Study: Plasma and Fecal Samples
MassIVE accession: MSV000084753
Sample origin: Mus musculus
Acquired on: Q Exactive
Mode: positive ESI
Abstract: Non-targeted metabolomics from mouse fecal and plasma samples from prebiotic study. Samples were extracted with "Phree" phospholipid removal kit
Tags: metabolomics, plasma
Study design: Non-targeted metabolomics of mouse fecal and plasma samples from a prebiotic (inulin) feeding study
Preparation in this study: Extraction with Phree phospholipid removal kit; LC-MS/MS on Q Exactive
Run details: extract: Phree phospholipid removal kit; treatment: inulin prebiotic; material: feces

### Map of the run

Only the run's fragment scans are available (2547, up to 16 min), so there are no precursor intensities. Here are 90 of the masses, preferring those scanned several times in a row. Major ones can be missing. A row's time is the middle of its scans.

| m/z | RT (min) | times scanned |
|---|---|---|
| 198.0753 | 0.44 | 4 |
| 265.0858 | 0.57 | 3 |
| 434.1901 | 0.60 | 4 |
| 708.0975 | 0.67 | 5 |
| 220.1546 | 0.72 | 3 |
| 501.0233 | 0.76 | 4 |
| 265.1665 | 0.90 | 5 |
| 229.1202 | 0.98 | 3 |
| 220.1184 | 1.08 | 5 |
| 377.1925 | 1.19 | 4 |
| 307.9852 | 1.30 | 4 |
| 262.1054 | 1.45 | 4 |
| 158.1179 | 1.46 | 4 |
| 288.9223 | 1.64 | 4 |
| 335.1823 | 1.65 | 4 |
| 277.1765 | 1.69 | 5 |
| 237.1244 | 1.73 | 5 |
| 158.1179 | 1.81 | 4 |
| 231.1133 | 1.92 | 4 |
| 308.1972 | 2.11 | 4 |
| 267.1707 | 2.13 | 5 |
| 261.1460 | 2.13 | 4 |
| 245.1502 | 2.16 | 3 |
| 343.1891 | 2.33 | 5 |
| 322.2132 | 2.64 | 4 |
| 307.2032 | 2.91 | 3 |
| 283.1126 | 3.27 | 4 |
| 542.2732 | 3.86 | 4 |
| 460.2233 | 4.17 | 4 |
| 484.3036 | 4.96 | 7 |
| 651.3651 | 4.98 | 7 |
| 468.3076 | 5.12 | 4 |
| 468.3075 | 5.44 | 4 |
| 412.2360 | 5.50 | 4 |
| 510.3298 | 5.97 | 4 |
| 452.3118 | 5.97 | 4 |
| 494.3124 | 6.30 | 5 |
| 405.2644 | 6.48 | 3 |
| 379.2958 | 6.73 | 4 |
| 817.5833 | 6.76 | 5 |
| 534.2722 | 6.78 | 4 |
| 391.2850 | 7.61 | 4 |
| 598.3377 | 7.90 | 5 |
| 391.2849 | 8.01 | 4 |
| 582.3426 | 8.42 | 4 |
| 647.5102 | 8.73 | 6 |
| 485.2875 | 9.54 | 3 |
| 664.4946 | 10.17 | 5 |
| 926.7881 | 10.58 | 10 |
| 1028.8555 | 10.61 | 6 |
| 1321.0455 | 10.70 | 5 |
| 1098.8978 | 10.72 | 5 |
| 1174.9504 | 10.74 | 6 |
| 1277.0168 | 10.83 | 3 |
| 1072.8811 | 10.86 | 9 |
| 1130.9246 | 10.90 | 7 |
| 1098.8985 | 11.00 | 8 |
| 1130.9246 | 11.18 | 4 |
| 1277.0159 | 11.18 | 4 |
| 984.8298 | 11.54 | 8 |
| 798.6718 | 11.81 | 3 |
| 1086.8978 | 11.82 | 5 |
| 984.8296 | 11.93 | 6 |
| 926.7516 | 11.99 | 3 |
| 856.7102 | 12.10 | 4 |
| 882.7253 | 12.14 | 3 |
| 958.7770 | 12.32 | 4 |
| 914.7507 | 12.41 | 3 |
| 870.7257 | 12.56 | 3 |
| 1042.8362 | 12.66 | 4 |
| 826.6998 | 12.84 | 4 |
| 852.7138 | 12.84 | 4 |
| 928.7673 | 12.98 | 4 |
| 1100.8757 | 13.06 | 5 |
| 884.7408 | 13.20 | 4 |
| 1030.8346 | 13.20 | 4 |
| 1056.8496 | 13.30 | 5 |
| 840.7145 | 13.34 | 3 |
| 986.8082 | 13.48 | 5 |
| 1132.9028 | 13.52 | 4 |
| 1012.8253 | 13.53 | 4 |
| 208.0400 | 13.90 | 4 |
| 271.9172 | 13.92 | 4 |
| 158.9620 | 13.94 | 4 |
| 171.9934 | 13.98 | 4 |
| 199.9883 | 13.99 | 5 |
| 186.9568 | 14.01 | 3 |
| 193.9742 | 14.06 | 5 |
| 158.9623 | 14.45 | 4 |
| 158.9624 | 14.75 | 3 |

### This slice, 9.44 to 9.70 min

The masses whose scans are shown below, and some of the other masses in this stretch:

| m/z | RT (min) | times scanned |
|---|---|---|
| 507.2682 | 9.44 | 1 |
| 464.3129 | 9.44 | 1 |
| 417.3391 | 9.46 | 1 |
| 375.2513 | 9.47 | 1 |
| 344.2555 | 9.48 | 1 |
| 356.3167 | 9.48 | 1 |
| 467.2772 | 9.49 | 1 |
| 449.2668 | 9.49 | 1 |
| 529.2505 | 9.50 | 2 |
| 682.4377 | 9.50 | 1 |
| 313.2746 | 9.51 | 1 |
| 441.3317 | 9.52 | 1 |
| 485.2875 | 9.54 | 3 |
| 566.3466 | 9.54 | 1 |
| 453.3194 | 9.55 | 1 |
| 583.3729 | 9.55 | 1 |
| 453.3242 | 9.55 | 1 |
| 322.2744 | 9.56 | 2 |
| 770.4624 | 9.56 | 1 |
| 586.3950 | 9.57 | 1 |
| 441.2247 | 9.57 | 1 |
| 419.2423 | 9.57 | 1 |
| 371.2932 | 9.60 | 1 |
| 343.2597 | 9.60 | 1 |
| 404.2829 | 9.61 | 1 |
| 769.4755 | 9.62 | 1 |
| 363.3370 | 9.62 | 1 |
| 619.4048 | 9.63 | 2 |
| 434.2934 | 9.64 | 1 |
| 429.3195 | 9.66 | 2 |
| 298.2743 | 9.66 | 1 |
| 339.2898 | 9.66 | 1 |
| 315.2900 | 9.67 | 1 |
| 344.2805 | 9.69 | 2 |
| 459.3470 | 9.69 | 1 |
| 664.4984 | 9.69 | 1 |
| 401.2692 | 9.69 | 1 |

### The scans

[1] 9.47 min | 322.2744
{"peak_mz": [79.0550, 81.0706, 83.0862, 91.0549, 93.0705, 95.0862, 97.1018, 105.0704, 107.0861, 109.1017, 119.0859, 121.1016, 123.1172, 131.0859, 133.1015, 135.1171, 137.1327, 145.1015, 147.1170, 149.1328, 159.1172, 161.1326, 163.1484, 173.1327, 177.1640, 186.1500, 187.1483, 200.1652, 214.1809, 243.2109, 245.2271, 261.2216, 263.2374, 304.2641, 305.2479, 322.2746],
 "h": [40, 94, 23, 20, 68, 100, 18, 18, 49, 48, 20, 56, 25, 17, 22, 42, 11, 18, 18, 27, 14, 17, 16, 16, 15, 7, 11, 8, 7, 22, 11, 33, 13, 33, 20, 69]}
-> A weak lead: NAE 18:3, C20H35NO2, [M+H]+.
Peak assignments:
- 322.2746 C20H36NO2+ (precursor)
- 305.2479 C20H33O2+ (NH3 lost)
- 304.2641 C20H34NO+ (H2O lost)
- 263.2374 C18H31O+ (C2H5NO lost)
- 261.2216 C18H29O+ (C2H7NO lost)
- 245.2271 C18H29+ (C2H7NO2 lost)
- 243.2109 C18H27+
- 214.1809 C12H24NO2+
- 200.1652 C11H22NO2+
- 186.1500 C10H20NO2+
- 177.1640 C13H21+
- 173.1327 C13H17+
- 163.1484 C12H19+
- 161.1326 C12H17+
- 159.1172 C12H15+
- 149.1328 C11H17+
- 147.1170 C11H15+
- 145.1015 C11H13+
- 137.1327 C10H17+
- 135.1171 C10H15+
- 133.1015 C10H13+
- 131.0859 C10H11+
- 123.1172 C9H15+
- 121.1016 C9H13+
- 119.0859 C9H11+
- 109.1017 C8H13+
- 107.0861 C8H11+
- 105.0704 C8H9+
- 97.1018 C7H13+
- 95.0862 C7H11+
- 93.0705 C7H9+
- 91.0549 C7H7+
- 83.0862 C6H11+
- 81.0706 C6H9+
- 79.0550 C6H7+

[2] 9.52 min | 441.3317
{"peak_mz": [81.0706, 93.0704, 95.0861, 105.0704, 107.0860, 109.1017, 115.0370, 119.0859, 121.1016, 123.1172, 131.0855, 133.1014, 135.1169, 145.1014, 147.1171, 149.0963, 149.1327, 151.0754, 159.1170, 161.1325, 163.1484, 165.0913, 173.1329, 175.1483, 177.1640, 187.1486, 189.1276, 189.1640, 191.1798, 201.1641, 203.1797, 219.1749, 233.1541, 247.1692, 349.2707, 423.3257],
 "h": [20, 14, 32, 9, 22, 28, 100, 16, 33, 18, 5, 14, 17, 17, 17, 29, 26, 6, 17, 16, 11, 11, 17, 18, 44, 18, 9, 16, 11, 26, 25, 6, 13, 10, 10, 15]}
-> Low-mass fragments fit 173.1329 C13H17+, 163.1484 C12H19+, 161.1325 C12H17+, 159.1170 C12H15+, 149.1327 C11H17+, 147.1171 C11H15+, 145.1014 C11H13+, 135.1169 C10H15+, 133.1014 C10H13+, 131.0855 C10H11+, 123.1172 C9H15+, 121.1016 C9H13+, 119.0859 C9H11+, 109.1017 C8H13+, 107.0860 C8H11+, 105.0704 C8H9+, 95.0861 C7H11+, 93.0704 C7H9+, 81.0706 C6H9+. Formula: undetermined. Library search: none.

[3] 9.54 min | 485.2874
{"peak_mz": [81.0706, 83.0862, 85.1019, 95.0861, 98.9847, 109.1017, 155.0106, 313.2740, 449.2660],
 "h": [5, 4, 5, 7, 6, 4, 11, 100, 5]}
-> Tentative: LPG 16:0 (C22H45O9P, [M+H]+).
Peak assignments:
- 449.2660 C22H42O7P+ (2 H2O lost)
- 313.2740 C19H37O3+
- 155.0106 C3H8O5P+
- 109.1017 C8H13+

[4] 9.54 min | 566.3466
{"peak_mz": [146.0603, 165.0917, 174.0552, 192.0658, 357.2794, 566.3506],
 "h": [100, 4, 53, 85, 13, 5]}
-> Likely formula C34H47NO6 ([M+H]+, ion C34H48NO6+).
Peak assignments:
- 566.3506 C34H48NO6+ (precursor)
- 357.2794 C24H37O2+
- 192.0658 C10H10NO3+
- 174.0552 C10H8NO2+
- 165.0917 C10H13O2+
- 146.0603 C9H8NO+
Candidates for C34H47NO6 [M+H]+, with the chance of each:
- CC(CCC(=O)O)C1CCC2C3C(O)CC4CC(OC(=O)CC5C(=O)Nc6ccccc65)CCC4(C)C3CCC12C (in silico) (0.17)
- CC(CCC(=O)O)C1CCC2C3CC(O)C4CC(OC(=O)CC5C(=O)Nc6ccccc65)CCC4(C)C3CCC12C (in silico) (0.05)
- other (0.78)

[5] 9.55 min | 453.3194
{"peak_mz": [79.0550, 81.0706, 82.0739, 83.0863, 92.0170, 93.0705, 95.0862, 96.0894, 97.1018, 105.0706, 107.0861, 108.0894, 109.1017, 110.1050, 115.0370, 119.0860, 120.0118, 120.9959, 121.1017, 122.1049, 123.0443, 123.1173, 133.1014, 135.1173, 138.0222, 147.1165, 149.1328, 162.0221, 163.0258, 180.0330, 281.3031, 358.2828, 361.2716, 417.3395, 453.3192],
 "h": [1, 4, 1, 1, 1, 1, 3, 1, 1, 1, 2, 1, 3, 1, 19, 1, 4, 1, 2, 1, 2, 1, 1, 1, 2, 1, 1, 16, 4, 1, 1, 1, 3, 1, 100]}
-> Ion formula probably C24H46NaO6+.
Peak assignments:
- 453.3192 C24H46NaO6+ (precursor)
- 361.2716 C21H38NaO3+ (C3H8O3 lost)
- 149.1328 C11H17+
- 135.1173 C10H15+
- 133.1014 C10H13+
- 123.1173 C9H15+
- 123.0443 C7H7O2+
- 121.1017 C9H13+
- 115.0370 C3H8NaO3+
- 109.1017 C8H13+
- 107.0861 C8H11+
- 95.0862 C7H11+
- 93.0705 C7H9+
- 81.0706 C6H9+
- 79.0550 C6H7+

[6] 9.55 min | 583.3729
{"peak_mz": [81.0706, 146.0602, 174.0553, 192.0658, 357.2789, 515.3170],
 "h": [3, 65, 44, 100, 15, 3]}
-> Comes out with scan 4, and the two masses fit one molecule, C34H47NO6, as [M+H]+ there and [M+NH4]+ here. So this ion is probably C34H51N2O6+.
Peak assignments:
- 357.2789 C24H37O2+
- 192.0658 C10H10NO3+
- 174.0553 C10H8NO2+
- 146.0602 C9H8NO+
Candidates for C34H47NO6 [M+NH4]+, with the chance of each:
- CC(CCC(=O)O)C1CCC2C3C(O)CC4CC(OC(=O)CC5C(=O)Nc6ccccc65)CCC4(C)C3CCC12C (in silico) (0.13)
- CC(CCC(=O)O)C1CCC2C3CC(O)C4CC(OC(=O)CC5C(=O)Nc6ccccc65)CCC4(C)C3CCC12C (in silico) (0.07)
- other (0.80)

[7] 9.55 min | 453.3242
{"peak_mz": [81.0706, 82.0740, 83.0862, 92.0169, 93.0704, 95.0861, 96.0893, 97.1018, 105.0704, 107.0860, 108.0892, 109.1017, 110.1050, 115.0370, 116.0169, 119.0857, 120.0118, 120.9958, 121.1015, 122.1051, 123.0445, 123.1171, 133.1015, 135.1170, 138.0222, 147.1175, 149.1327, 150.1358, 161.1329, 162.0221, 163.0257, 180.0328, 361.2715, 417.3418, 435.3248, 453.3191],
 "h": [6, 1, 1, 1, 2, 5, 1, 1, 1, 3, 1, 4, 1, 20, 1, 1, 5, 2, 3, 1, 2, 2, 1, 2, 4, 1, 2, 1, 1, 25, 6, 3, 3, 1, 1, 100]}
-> Low-mass fragments fit 149.1327 C11H17+, 135.1170 C10H15+, 123.1171 C9H15+, 123.0445 C7H7O2+, 121.1015 C9H13+, 109.1017 C8H13+, 107.0860 C8H11+, 97.1018 C7H13+, 95.0861 C7H11+, 93.0704 C7H9+, 81.0706 C6H9+. Formula: undetermined. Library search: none.

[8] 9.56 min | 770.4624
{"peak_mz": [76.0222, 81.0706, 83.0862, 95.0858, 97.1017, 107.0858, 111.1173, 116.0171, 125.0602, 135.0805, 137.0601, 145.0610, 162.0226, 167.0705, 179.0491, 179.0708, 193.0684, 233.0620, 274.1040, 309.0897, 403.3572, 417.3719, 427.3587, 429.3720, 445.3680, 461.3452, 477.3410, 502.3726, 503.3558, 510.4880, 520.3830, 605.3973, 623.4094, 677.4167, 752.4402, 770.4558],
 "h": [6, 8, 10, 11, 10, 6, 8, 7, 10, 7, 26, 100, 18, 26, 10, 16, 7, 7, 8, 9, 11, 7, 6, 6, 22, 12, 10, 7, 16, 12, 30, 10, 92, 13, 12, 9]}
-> Low-mass fragments fit 145.0610 C5H9N2O3+, 125.0602 C7H9O2+, 111.1173 C8H15+, 107.0858 C8H11+, 97.1017 C7H13+, 95.0858 C7H11+, 83.0862 C6H11+, 81.0706 C6H9+. Formula: undetermined. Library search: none.

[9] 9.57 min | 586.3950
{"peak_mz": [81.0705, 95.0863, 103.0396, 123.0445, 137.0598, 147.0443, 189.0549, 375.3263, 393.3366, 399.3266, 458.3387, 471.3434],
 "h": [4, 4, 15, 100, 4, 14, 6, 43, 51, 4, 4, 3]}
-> Likely formula C31H52O9 ([M+NH4]+, ion C31H56NO9+).
Peak assignments:
- 393.3366 C25H45O3+
- 375.3263 C25H43O2+
- 189.0549 C11H9O3+
- 147.0443 C9H7O2+
- 123.0445 C7H7O2+
- 103.0396 C4H7O3+
- 95.0863 C7H11+

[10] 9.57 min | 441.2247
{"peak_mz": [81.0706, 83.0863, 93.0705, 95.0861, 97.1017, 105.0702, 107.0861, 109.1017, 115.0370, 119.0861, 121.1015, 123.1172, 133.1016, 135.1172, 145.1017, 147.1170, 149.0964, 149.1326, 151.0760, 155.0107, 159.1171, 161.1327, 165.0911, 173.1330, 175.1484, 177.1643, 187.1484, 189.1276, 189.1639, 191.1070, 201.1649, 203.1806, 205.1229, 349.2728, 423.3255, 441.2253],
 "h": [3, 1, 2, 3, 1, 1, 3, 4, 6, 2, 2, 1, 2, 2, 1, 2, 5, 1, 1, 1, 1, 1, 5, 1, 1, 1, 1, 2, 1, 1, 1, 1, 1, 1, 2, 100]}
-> Ion formula probably C24H34NaO6+.
Peak assignments:
- 441.2253 C24H34NaO6+ (precursor)
- 205.1229 C13H17O2+
- 203.1806 C15H23+
- 201.1649 C15H21+
- 191.1070 C12H15O2+
- 189.1639 C14H21+
- 189.1276 C13H17O+
- 187.1484 C14H19+
- 177.1643 C13H21+
- 175.1484 C13H19+
- 173.1330 C13H17+
- 165.0911 C10H13O2+
- 161.1327 C12H17+
- 159.1171 C12H15+
- 151.0760 C9H11O2+
- 149.1326 C11H17+
- 149.0964 C10H13O+
- 147.1170 C11H15+
- 145.1017 C11H13+
- 135.1172 C10H15+
- 133.1016 C10H13+
- 123.1172 C9H15+
- 121.1015 C9H13+
- 119.0861 C9H11+
- 115.0370 C3H8NaO3+
- 109.1017 C8H13+
- 107.0861 C8H11+
- 105.0702 C8H9+
- 97.1017 C7H13+
- 95.0861 C7H11+
- 93.0705 C7H9+
- 83.0863 C6H11+
- 81.0706 C6H9+

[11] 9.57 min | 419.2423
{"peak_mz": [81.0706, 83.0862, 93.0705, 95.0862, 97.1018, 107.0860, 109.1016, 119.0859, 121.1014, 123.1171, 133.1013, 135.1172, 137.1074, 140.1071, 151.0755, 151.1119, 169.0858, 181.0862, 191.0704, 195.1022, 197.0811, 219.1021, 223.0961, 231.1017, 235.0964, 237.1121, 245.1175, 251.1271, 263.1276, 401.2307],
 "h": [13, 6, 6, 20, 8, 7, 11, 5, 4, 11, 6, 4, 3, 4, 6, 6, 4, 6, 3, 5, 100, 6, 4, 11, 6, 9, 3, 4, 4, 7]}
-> Likely formula C24H34O6 ([M+H]+, ion C24H35O6+). Class: Prenol lipids.
Peak assignments:
- 237.1121 C13H17O4+
- 235.0964 C13H15O4+
- 231.1017 C14H15O3+
- 223.0961 C12H15O4+
- 219.1021 C13H15O3+
- 197.0811 C10H13O4+
- 195.1022 C11H15O3+
- 181.0862 C10H13O3+
- 169.0858 C9H13O3+
- 151.1119 C10H15O+
- 151.0755 C9H11O2+
- 133.1013 C10H13+
- 123.1171 C9H15+
- 119.0859 C9H11+
- 109.1016 C8H13+
- 107.0860 C8H11+
- 97.1018 C7H13+
- 95.0862 C7H11+
- 93.0705 C7H9+
- 83.0862 C6H11+
- 81.0706 C6H9+
Candidates for C24H34O6 [M+H]+, with the chance of each:
- COC1=C(OC)C(=O)C(CC=C(C)CCC=C(C)CCCC(C)C(=O)O)=C(C)C1=O (in silico) (0.11)
- other (0.89)

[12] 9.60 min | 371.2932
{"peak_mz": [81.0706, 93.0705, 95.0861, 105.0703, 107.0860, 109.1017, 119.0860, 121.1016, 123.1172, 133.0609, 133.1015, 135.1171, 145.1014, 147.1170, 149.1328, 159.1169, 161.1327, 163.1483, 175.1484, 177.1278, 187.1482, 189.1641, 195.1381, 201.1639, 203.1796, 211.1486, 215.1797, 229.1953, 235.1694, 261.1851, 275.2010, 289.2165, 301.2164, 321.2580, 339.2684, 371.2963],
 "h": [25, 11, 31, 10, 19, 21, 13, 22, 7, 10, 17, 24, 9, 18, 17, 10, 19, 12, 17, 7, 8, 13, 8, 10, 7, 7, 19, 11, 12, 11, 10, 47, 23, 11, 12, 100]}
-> Ion formula C25H39O2+; adduct and structure open.
Peak assignments:
- 371.2963 C25H39O2+ (precursor)
- 339.2684 C24H35O+ (CH4O lost)
- 321.2580 C24H33+
- 301.2164 C20H29O2+ (C5H10 lost)
- 289.2165 C19H29O2+ (C6H10 lost)
- 275.2010 C18H27O2+ (C7H12 lost)
- 261.1851 C17H25O2+
- 235.1694 C15H23O2+
- 229.1953 C17H25+
- 215.1797 C16H23+
- 211.1486 C16H19+
- 203.1796 C15H23+
- 201.1639 C15H21+
- 195.1381 C12H19O2+
- 189.1641 C14H21+
- 187.1482 C14H19+
- 177.1278 C12H17O+
- 175.1484 C13H19+
- 163.1483 C12H19+
- 161.1327 C12H17+
- 159.1169 C12H15+
- 149.1328 C11H17+
- 147.1170 C11H15+
- 145.1014 C11H13+
- 135.1171 C10H15+
- 133.1015 C10H13+
- 123.1172 C9H15+
- 121.1016 C9H13+
- 119.0860 C9H11+
- 109.1017 C8H13+
- 107.0860 C8H11+
- 105.0703 C8H9+
- 95.0861 C7H11+
- 93.0705 C7H9+
- 81.0706 C6H9+

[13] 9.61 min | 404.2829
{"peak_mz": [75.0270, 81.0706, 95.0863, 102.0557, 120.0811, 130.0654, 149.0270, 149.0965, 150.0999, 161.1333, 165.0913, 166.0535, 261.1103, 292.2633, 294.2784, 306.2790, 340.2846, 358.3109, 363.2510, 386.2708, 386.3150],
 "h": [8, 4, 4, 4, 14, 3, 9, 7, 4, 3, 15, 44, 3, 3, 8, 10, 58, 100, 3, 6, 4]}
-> Ion formula probably C21H42NO4S+.
Peak assignments:
- 340.2846 C20H38NO3+ (CH4OS lost)
- 306.2790 C20H36NO+
- 294.2784 C19H36NO+
- 166.0535 C5H12NO3S+
- 165.0913 C10H13O2+
- 149.0965 C10H13O+
- 149.0270 C5H9O3S+
- 120.0811 C8H10N+
- 102.0557 C4H8NO2+
- 95.0863 C7H11+
- 75.0270 C3H7S+
Candidates for C21H41NO4S [M+H]+, with the chance of each:
- 2-(hexadecanoylamino)-3-methylsulfinylbutanoic acid, CCCCCCCCCCCCCCCC(=O)NC(C(=O)O)C(C)S(C)=O (0.07)
- other (0.93)

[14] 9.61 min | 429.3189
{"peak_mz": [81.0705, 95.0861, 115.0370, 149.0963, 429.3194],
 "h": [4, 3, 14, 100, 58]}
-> Likely formula C22H46O6 ([M+Na]+, ion C22H46NaO6+).
Peak assignments:
- 429.3194 C22H46NaO6+ (precursor)
- 149.0963 C10H13O+
- 115.0370 C3H8NaO3+

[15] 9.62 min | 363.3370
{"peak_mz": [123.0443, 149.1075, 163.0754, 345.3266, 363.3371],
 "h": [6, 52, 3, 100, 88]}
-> Likely formula C23H42N2O ([M+H]+, ion C23H43N2O+).
Peak assignments:
- 363.3371 C23H43N2O+ (precursor)
- 345.3266 C23H41N2+ (H2O lost)
- 149.1075 C9H13N2+

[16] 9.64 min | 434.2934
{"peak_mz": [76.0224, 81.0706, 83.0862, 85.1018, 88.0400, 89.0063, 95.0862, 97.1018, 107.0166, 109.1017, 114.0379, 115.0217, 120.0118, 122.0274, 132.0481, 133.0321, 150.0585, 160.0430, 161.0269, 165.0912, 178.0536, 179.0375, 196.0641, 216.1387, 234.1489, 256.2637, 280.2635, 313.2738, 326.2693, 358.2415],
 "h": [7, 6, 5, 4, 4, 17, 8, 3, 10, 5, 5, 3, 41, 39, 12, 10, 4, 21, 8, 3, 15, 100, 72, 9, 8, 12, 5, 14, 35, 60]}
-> Tentatively CCCCCCCCCCCCCCCC(=O)NC(CSCC(O)CO)C(=O)O or a related isomer (C22H43NO5S, [M+H]+).
Peak assignments:
- 358.2415 C19H36NO3S+ (C3H8O2 lost)
- 326.2693 C19H36NO3+
- 313.2738 C19H37O3+
- 280.2635 C18H34NO+
- 256.2637 C16H34NO+
- 234.1489 C14H20NO2+
- 216.1387 C14H18NO+
- 196.0641 C6H14NO4S+
- 179.0375 C6H11O4S+
- 178.0536 C6H12NO3S+
- 161.0269 C6H9O3S+
- 160.0430 C6H10NO2S+
- 150.0585 C5H12NO2S+
- 133.0321 C5H9O2S+
- 132.0481 C5H10NOS+
- 122.0274 C3H8NO2S+
- 120.0118 C3H6NO2S+
- 114.0379 C5H8NS+
- 109.1017 C8H13+
- 107.0166 C3H7O2S+
- 95.0862 C7H11+
- 89.0063 C3H5OS+
- 88.0400 C3H6NO2+
- 83.0862 C6H11+
- 81.0706 C6H9+
- 76.0224 C2H6NS+

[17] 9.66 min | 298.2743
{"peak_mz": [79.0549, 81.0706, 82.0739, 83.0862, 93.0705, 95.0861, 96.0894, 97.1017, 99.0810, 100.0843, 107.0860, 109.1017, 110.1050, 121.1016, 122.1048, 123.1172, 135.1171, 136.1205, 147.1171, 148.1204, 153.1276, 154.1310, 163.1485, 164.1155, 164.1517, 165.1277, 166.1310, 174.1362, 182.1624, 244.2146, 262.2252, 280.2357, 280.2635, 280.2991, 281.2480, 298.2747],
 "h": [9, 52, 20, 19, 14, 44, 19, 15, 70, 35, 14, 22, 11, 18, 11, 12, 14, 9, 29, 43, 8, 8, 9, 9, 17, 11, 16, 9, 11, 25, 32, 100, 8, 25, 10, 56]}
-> Ion formula C18H36NO2+; adduct and structure open.

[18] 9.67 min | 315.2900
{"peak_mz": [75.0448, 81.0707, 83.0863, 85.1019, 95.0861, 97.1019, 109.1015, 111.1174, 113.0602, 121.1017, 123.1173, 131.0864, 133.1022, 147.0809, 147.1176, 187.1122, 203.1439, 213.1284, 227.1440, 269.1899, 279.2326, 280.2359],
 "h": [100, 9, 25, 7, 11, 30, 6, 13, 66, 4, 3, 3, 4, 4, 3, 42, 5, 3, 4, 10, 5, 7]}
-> A weak lead: MG O-16:1, C19H38O3, [M+H]+.
Peak assignments:
- 121.1017 C9H13+
- 113.0602 C6H9O2+
- 111.1174 C8H15+
- 109.1015 C8H13+
- 97.1019 C7H13+
- 95.0861 C7H11+
- 85.1019 C6H13+
- 83.0863 C6H11+
- 81.0707 C6H9+
- 75.0448 C3H7O2+

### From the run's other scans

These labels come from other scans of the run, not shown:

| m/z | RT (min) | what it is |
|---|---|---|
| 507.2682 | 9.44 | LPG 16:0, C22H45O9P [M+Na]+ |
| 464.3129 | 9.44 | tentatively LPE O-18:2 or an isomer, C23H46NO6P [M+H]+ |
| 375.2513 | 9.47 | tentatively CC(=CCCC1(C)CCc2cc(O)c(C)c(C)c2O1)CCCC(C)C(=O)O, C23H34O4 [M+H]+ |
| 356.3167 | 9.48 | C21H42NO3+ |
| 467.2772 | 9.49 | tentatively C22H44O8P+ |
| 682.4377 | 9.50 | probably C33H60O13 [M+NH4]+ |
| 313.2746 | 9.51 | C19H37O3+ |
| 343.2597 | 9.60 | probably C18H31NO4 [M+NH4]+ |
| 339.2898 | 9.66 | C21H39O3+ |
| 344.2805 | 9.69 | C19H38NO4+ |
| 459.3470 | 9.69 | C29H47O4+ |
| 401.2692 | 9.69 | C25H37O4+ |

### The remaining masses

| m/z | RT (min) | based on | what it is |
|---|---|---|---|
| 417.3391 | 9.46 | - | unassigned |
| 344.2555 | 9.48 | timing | probably [M+Na]+ of the molecule that gives 322.2744 (tentatively NAE 18:3) |
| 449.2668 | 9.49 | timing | probably [M+H-2H2O]+ of the molecule that gives 485.2875 (tentatively LPG 16:0 or an isomer) |
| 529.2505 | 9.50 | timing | probably [M+2Na-H]+ of the molecule that gives 507.2682 (LPG 16:0) |
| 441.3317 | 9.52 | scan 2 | unassigned |
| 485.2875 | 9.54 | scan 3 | tentatively LPG 16:0 or an isomer, C22H45O9P [M+H]+ |
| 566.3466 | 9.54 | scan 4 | probably C34H47NO6 [M+H]+ |
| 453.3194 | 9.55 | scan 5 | tentatively C24H46NaO6+ |
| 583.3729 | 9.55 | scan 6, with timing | probably [M+NH4]+ of the molecule that gives 566.3466 (C34H47NO6) |
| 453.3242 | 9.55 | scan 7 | unassigned |
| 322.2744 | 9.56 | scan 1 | tentatively NAE 18:3, C20H35NO2 [M+H]+ |
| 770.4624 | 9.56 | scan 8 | unassigned |
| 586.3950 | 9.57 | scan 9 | probably C31H52O9 [M+NH4]+ |
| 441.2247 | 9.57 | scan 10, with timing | probably [M+Na]+ of the molecule that gives 419.2423 (C24H34O6) |
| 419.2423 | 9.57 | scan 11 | probably C24H34O6 [M+H]+ |
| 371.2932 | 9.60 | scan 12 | C25H39O2+ |
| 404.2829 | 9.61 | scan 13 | tentatively C21H42NO4S+ |
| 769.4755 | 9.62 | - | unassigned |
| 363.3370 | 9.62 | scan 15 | probably C23H42N2O [M+H]+ |
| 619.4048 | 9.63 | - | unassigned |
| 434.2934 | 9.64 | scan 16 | tentatively CCCCCCCCCCCCCCCC(=O)NC(CSCC(O)CO)C(=O)O or an isomer, C22H43NO5S [M+H]+ |
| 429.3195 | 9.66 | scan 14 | probably C22H46O6 [M+Na]+ |
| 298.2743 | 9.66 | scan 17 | probably C18H36NO2+ |
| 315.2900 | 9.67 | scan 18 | tentatively MG O-16:1, C19H38O3 [M+H]+ |
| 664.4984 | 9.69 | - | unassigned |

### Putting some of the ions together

- At 9.44 min, 2 masses probably come from one molecule, LPG 16:0 (C22H45O9P): 507.2682 [M+Na]+ and 529.2505 [M+2Na-H]+.
- At 9.54 min, 2 masses probably come from one molecule, tentatively LPG 16:0 or an isomer (C22H45O9P): 485.2875 [M+H]+ and 449.2668 [M+H-2H2O]+.
- At 9.54 min, 2 masses probably come from one molecule, C34H47NO6: 566.3466 [M+H]+ and 583.3729 [M+NH4]+.
- At 9.56 min, 2 masses probably come from one molecule, tentatively NAE 18:3 (C20H35NO2): 322.2744 [M+H]+ and 344.2555 [M+Na]+.
- At 9.57 min, 2 masses probably come from one molecule, C24H34O6: 419.2423 [M+H]+ and 441.2247 [M+Na]+.